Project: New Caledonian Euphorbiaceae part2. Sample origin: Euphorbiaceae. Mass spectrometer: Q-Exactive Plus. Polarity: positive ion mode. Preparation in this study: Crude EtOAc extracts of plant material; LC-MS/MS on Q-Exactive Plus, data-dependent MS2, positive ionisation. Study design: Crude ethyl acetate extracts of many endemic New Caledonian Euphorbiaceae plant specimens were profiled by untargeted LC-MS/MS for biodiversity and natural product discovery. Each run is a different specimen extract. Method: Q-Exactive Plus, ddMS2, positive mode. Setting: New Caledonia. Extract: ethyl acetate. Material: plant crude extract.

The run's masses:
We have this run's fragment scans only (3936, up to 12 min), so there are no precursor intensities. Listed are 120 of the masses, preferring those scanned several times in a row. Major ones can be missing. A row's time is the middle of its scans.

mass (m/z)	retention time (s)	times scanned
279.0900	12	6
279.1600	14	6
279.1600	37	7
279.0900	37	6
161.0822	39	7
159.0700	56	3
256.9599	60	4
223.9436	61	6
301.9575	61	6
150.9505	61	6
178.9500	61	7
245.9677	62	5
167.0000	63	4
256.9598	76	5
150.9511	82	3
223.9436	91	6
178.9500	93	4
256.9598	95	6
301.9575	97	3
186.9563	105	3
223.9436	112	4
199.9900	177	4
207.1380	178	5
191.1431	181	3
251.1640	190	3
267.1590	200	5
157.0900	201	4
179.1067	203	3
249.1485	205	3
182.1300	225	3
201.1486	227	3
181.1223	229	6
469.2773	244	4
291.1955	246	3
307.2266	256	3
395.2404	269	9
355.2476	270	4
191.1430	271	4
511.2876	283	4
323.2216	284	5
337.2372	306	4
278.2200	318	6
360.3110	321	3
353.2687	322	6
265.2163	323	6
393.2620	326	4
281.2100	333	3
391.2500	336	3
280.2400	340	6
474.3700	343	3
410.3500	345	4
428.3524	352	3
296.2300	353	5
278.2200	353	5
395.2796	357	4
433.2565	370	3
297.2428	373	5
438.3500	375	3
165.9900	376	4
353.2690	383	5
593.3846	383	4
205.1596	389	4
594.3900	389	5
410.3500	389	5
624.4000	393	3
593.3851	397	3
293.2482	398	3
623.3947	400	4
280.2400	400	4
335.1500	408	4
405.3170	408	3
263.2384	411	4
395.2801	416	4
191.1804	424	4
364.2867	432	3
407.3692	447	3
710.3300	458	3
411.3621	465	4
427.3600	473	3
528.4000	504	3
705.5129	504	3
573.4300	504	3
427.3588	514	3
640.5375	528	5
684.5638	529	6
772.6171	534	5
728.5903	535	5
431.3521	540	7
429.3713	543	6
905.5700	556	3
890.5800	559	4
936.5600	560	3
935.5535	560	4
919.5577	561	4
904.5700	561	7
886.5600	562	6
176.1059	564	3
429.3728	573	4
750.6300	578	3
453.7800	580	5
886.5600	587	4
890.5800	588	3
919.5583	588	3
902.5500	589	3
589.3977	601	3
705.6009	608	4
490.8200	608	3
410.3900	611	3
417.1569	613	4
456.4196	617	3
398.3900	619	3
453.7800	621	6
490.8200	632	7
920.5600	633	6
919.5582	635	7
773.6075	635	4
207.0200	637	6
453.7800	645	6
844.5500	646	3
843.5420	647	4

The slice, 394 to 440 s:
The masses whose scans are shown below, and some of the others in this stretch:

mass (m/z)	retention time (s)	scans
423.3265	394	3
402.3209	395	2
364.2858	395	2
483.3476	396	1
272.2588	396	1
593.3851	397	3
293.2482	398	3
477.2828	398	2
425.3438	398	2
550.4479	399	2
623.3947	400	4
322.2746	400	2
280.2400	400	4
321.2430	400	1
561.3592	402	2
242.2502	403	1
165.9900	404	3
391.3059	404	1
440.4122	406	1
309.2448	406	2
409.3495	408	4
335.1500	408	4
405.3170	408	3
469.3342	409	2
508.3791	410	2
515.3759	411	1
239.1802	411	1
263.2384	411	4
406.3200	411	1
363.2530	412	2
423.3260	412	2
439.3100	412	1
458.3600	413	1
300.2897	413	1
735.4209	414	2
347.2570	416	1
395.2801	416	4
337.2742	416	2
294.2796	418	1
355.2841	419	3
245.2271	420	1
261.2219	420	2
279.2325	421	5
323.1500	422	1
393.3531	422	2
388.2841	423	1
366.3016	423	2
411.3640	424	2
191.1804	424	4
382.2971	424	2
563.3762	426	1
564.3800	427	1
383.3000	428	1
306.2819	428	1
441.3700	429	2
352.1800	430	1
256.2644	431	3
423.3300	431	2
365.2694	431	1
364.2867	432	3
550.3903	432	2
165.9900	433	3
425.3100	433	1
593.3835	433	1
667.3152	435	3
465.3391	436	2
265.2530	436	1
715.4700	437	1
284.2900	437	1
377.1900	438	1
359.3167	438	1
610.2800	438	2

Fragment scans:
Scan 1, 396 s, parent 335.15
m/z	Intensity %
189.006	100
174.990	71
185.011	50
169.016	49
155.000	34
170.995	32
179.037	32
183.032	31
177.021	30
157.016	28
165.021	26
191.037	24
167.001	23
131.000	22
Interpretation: Likely nickel adduct ion: NiC16H27N3O+.

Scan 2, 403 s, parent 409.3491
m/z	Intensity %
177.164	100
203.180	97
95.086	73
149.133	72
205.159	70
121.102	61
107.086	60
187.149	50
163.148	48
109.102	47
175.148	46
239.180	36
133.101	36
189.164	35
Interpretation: By mass alone: 163.148 C12H19+, 149.133 C11H17+, 109.102 C8H13+, 107.086 C8H11+, 95.086 C7H11+.

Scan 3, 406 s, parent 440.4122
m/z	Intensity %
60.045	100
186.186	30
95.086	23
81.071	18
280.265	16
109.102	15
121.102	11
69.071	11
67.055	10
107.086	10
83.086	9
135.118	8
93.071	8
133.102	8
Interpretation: By mass alone: 135.118 C10H15+, 109.102 C8H13+, 107.086 C8H11+, 95.086 C7H11+, 93.071 C7H9+, 83.086 C6H11+, 81.071 C6H9+, 69.071 C5H9+, 67.055 C5H7+, 60.045 C2H6NO+.

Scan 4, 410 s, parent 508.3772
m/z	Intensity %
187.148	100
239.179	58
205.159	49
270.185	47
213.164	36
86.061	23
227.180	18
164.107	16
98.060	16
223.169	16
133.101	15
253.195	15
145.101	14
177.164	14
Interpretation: By mass alone: 145.101 C11H13+, 98.060 C5H8NO+, 86.061 C4H8NO+.

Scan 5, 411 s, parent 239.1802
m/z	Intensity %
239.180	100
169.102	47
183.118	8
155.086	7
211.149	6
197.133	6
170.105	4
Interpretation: By mass alone: 169.102 C13H13+, 155.086 C12H11+.

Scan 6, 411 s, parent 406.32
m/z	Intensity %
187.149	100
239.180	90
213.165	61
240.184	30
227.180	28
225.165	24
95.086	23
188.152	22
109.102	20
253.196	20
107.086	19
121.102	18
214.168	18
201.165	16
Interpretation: By mass alone: 109.102 C8H13+, 107.086 C8H11+, 95.086 C7H11+.

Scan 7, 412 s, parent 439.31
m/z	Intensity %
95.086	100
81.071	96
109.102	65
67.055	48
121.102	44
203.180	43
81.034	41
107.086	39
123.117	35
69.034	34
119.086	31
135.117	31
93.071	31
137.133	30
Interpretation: By mass alone: 137.133 C10H17+, 135.117 C10H15+, 123.117 C9H15+, 119.086 C9H11+, 109.102 C8H13+, 107.086 C8H11+, 95.086 C7H11+, 93.071 C7H9+, 81.071 C6H9+, 81.034 C5H5O+, 69.034 C4H5O+, 67.055 C5H7+.

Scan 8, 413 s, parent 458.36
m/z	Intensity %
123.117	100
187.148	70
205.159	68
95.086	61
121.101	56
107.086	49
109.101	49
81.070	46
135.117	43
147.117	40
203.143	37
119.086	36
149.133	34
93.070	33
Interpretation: By mass alone: 149.133 C11H17+, 147.117 C11H15+, 135.117 C10H15+, 123.117 C9H15+, 119.086 C9H11+, 109.101 C8H13+, 107.086 C8H11+, 95.086 C7H11+, 93.070 C7H9+, 81.070 C6H9+.

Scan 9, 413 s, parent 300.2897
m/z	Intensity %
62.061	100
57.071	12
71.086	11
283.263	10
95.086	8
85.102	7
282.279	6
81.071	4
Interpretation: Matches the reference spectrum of Palmitoylethanolamide. Formula C18H37NO2, ion [M+H]+, structure CCCCCCCCCCCCCCCC(=O)NCCO. In shorthand, NAE 16:0. The spectrum does not place double bonds or branches. Compound class: Organic acids and derivatives > Carboximidic acids and derivatives.
Fragment ions:
- 283.263: C18H35O2+ (loss of NH3)
- 282.279: C18H36NO+ (loss of H2O)
- 95.086: C7H11+
- 85.102: C6H13+
- 81.071: C6H9+
- 71.086: C5H11+
- 62.061: C2H8NO+
- 57.071: C4H9+

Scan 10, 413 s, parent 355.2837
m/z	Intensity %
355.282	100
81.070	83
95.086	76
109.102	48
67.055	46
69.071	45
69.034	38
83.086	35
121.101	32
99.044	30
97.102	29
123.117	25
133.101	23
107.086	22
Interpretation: Tentative: MG 18:2 (C21H38O4, [M+H]+).
Fragment ions:
- 355.282: C21H39O4+ (precursor)
- 123.117: C9H15+
- 109.102: C8H13+
- 107.086: C8H11+
- 97.102: C7H13+
- 95.086: C7H11+
- 83.086: C6H11+
- 81.070: C6H9+

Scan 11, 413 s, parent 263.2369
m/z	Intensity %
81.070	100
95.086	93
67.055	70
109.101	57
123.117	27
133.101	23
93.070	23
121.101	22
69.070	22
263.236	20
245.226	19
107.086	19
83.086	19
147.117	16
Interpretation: Lipid FA 18:2 (C18H32O2, [M+H-H2O]+), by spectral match.
Fragment ions:
- 263.236: C18H31O+ (precursor)
- 147.117: C11H15+
- 123.117: C9H15+
- 109.101: C8H13+
- 107.086: C8H11+
- 95.086: C7H11+
- 93.070: C7H9+
- 83.086: C6H11+
- 81.070: C6H9+
- 69.070: C5H9+
- 67.055: C5H7+

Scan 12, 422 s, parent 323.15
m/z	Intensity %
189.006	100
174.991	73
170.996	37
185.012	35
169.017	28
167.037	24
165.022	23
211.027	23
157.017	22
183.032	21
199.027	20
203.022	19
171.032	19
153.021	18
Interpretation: Likely nickel adduct ion: NiC17H29O2+.

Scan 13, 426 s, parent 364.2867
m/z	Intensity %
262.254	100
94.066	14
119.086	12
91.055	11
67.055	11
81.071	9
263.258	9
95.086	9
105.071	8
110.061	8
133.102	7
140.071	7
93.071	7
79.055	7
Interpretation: By mass alone: 140.071 C7H10NO2+, 119.086 C9H11+, 110.061 C6H8NO+, 105.071 C8H9+, 95.086 C7H11+, 94.066 C6H8N+, 93.071 C7H9+, 91.055 C7H7+, 81.071 C6H9+, 79.055 C6H7+, 67.055 C5H7+.

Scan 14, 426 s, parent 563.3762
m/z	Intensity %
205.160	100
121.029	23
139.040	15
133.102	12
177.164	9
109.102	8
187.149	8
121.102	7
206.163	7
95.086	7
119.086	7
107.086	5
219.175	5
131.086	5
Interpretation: By mass alone: 139.040 C7H7O3+, 119.086 C9H11+, 109.102 C8H13+, 107.086 C8H11+, 95.086 C7H11+.

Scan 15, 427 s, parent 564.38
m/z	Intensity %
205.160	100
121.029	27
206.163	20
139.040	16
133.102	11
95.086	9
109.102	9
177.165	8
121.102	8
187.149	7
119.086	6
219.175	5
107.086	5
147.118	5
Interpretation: By mass alone: 139.040 C7H7O3+, 119.086 C9H11+, 109.102 C8H13+, 107.086 C8H11+, 95.086 C7H11+.

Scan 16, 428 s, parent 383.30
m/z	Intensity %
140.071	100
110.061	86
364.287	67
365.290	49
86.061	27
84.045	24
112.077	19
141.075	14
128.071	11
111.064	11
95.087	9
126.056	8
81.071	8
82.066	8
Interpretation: By mass alone: 140.071 C7H10NO2+, 128.071 C6H10NO2+, 126.056 C6H8NO2+, 112.077 C6H10NO+, 110.061 C6H8NO+, 95.087 C7H11+, 86.061 C4H8NO+, 84.045 C4H6NO+, 82.066 C5H8N+, 81.071 C6H9+.

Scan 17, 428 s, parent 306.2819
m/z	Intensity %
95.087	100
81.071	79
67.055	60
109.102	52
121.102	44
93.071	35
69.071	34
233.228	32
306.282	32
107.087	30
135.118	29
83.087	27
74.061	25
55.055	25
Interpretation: By mass alone: 135.118 C10H15+.

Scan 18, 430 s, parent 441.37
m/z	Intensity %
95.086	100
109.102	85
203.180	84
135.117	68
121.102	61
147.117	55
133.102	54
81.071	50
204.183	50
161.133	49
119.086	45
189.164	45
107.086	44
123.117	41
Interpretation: Level 3: C30H48O2 | [M+H]+ | 22-Hydoxy-2-hopen-1-one or isomer | C12(C)CCC3C(C)(C)C=CC(=O)C3(C)C1CCC1C3(C)CCC(C(C)(C)O)C3CCC12C.
Fragment ions:
- 203.180: C15H23+
- 189.164: C14H21+
- 161.133: C12H17+
- 147.117: C11H15+
- 135.117: C10H15+
- 123.117: C9H15+
- 119.086: C9H11+
- 109.102: C8H13+
- 107.086: C8H11+
- 95.086: C7H11+
- 81.071: C6H9+

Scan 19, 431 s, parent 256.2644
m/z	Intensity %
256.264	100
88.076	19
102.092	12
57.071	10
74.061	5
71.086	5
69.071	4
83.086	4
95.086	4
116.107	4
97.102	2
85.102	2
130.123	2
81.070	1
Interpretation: Putatively Palmitamide (C16H33NO, [M+H]+): CCCCCCCCCCCCCCCC(N)=O Lipid shorthand: FA 16:0 amide. Branching and double-bond position are not determined by this spectrum. Class: Lipids and lipid-like molecules > Fatty Acyls.
Fragment ions:
- 256.264: C16H34NO+ (precursor)
- 130.123: C7H16NO+
- 116.107: C6H14NO+
- 102.092: C5H12NO+
- 97.102: C7H13+
- 95.086: C7H11+
- 88.076: C4H10NO+
- 85.102: C6H13+
- 83.086: C6H11+
- 81.070: C6H9+
- 74.061: C3H8NO+
- 71.086: C5H11+
- 69.071: C5H9+
- 57.071: C4H9+

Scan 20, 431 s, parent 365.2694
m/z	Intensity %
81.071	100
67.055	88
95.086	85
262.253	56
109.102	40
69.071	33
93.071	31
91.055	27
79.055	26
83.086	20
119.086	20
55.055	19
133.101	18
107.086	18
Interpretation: By mass alone: 119.086 C9H11+, 109.102 C8H13+, 107.086 C8H11+, 95.086 C7H11+, 93.071 C7H9+, 91.055 C7H7+, 83.086 C6H11+, 81.071 C6H9+, 79.055 C6H7+, 69.071 C5H9+, 67.055 C5H7+, 55.055 C4H7+.

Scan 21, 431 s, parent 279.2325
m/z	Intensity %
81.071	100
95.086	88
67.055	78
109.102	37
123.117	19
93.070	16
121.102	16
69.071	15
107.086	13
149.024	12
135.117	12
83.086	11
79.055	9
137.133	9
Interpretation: [M+H-H2O]+ of FA 18:2;O, C18H32O3; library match, given at the level the spectrum supports.
Fragment ions:
- 137.133: C10H17+
- 135.117: C10H15+
- 123.117: C9H15+
- 109.102: C8H13+
- 107.086: C8H11+
- 95.086: C7H11+
- 93.070: C7H9+
- 83.086: C6H11+
- 81.071: C6H9+
- 79.055: C6H7+
- 69.071: C5H9+
- 67.055: C5H7+

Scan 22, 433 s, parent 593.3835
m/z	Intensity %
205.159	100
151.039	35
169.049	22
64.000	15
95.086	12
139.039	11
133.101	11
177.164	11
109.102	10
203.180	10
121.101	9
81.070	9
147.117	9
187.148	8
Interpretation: By mass alone: 147.117 C11H15+, 109.102 C8H13+, 95.086 C7H11+, 81.070 C6H9+.

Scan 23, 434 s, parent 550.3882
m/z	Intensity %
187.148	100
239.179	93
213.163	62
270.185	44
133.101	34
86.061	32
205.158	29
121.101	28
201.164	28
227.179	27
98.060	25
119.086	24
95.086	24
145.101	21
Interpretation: By mass alone: 145.101 C11H13+, 119.086 C9H11+, 98.060 C5H8NO+, 95.086 C7H11+, 86.061 C4H8NO+.

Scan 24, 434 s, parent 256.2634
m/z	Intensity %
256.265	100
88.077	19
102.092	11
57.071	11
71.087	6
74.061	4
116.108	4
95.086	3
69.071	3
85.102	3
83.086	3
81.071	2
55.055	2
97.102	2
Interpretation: Palmitamide, C16H33NO, [M+H]+, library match (level 2). SMILES CCCCCCCCCCCCCCCC(N)=O Lipid shorthand: FA 16:0 amide. Branching and double-bond position are not determined by this spectrum.
Fragment ions:
- 256.265: C16H34NO+ (precursor)
- 116.108: C6H14NO+
- 102.092: C5H12NO+
- 97.102: C7H13+
- 95.086: C7H11+
- 88.077: C4H10NO+
- 85.102: C6H13+
- 83.086: C6H11+
- 81.071: C6H9+
- 74.061: C3H8NO+
- 71.087: C5H11+
- 69.071: C5H9+
- 57.071: C4H9+
- 55.055: C4H7+

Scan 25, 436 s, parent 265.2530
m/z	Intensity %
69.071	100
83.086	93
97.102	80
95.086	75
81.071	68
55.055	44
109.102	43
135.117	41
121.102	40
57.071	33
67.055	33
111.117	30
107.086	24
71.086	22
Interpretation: [M+H-H2O]+ of FA 18:1, C18H34O2; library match, given at the level the spectrum supports.
Fragment ions:
- 135.117: C10H15+
- 111.117: C8H15+
- 109.102: C8H13+
- 107.086: C8H11+
- 97.102: C7H13+
- 95.086: C7H11+
- 83.086: C6H11+
- 81.071: C6H9+
- 71.086: C5H11+
- 69.071: C5H9+
- 67.055: C5H7+
- 57.071: C4H9+
- 55.055: C4H7+

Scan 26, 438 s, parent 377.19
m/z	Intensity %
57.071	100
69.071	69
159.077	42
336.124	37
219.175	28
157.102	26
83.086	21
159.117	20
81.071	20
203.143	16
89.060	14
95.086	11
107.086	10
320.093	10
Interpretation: By mass alone: 159.117 C12H15+, 159.077 C6H11N2O3+, 157.102 C12H13+, 107.086 C8H11+, 95.086 C7H11+, 89.060 C4H9O2+, 83.086 C6H11+, 81.071 C6H9+, 69.071 C5H9+, 57.071 C4H9+.

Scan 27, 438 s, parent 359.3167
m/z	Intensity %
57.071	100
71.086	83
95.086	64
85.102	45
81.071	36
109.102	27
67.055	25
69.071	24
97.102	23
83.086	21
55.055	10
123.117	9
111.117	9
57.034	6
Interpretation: MG 18:0, C21H42O4, [M+H]+ (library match). (monoacylglycerol).
Fragment ions:
- 123.117: C9H15+
- 111.117: C8H15+
- 109.102: C8H13+
- 97.102: C7H13+
- 95.086: C7H11+
- 85.102: C6H13+
- 83.086: C6H11+
- 81.071: C6H9+
- 71.086: C5H11+
- 69.071: C5H9+
- 67.055: C5H7+
- 57.071: C4H9+
- 57.034: C3H5O+
- 55.055: C4H7+

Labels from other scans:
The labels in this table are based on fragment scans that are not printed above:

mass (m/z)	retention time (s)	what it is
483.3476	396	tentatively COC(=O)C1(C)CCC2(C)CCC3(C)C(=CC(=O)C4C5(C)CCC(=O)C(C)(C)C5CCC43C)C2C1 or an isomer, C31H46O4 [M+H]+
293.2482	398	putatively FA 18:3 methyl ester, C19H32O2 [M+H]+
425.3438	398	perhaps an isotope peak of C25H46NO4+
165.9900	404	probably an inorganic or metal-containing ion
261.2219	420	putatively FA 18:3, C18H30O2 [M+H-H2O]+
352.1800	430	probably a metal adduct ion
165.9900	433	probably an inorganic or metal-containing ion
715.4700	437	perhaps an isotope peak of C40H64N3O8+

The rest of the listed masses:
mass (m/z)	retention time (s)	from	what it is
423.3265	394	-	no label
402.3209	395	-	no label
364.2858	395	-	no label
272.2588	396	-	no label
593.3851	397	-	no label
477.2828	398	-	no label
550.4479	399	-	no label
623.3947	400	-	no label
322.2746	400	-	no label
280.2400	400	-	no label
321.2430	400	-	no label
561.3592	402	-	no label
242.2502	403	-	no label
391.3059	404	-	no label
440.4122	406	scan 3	no label
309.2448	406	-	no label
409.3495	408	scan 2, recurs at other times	no label (perhaps background, or a peak's tail)
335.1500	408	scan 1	probably a nickel adduct ion
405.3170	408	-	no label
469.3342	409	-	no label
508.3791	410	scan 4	no label
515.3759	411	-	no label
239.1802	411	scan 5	no label
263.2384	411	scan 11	putatively FA 18:2, C18H32O2 [M+H-H2O]+
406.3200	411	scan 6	no label
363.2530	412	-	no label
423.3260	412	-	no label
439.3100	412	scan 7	no label
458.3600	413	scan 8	no label
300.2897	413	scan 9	putatively Palmitoylethanolamide or an isomer, C18H37NO2 [M+H]+
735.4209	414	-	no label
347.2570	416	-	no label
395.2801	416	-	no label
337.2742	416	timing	probably [M+H-H2O]+ of the molecule that gives 355.2841 (tentatively MG 18:2 or an isomer)
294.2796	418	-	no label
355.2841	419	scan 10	tentatively MG 18:2 or an isomer, C21H38O4 [M+H]+
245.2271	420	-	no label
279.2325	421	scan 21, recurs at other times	putatively FA 18:2;O, C18H32O3 [M+H-H2O]+ (perhaps background, or a peak's tail)
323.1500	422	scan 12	probably a nickel adduct ion
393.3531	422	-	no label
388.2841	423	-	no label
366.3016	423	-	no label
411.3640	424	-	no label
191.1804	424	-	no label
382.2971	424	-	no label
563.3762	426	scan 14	no label
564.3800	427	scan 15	no label
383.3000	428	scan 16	no label
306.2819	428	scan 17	no label
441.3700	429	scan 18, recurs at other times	tentatively 22-Hydoxy-2-hopen-1-one or an isomer, C30H48O2 [M+H]+ (perhaps background, or a peak's tail)
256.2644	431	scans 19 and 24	putatively Palmitamide or an isomer, C16H33NO [M+H]+, usually a lab contaminant
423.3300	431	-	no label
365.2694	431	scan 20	no label
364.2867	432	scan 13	no label
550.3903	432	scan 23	no label
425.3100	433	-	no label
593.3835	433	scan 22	no label
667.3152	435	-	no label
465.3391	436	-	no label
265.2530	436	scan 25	putatively FA 18:1, C18H34O2 [M+H-H2O]+
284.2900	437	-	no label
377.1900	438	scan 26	no label
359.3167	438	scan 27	putatively MG 18:0, C21H42O4 [M+H]+
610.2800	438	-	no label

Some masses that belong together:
- At 419 s, 2 masses probably come from one molecule, tentatively MG 18:2 or an isomer (C21H38O4): 355.2841 [M+H]+ and 337.2742 [M+H-H2O]+.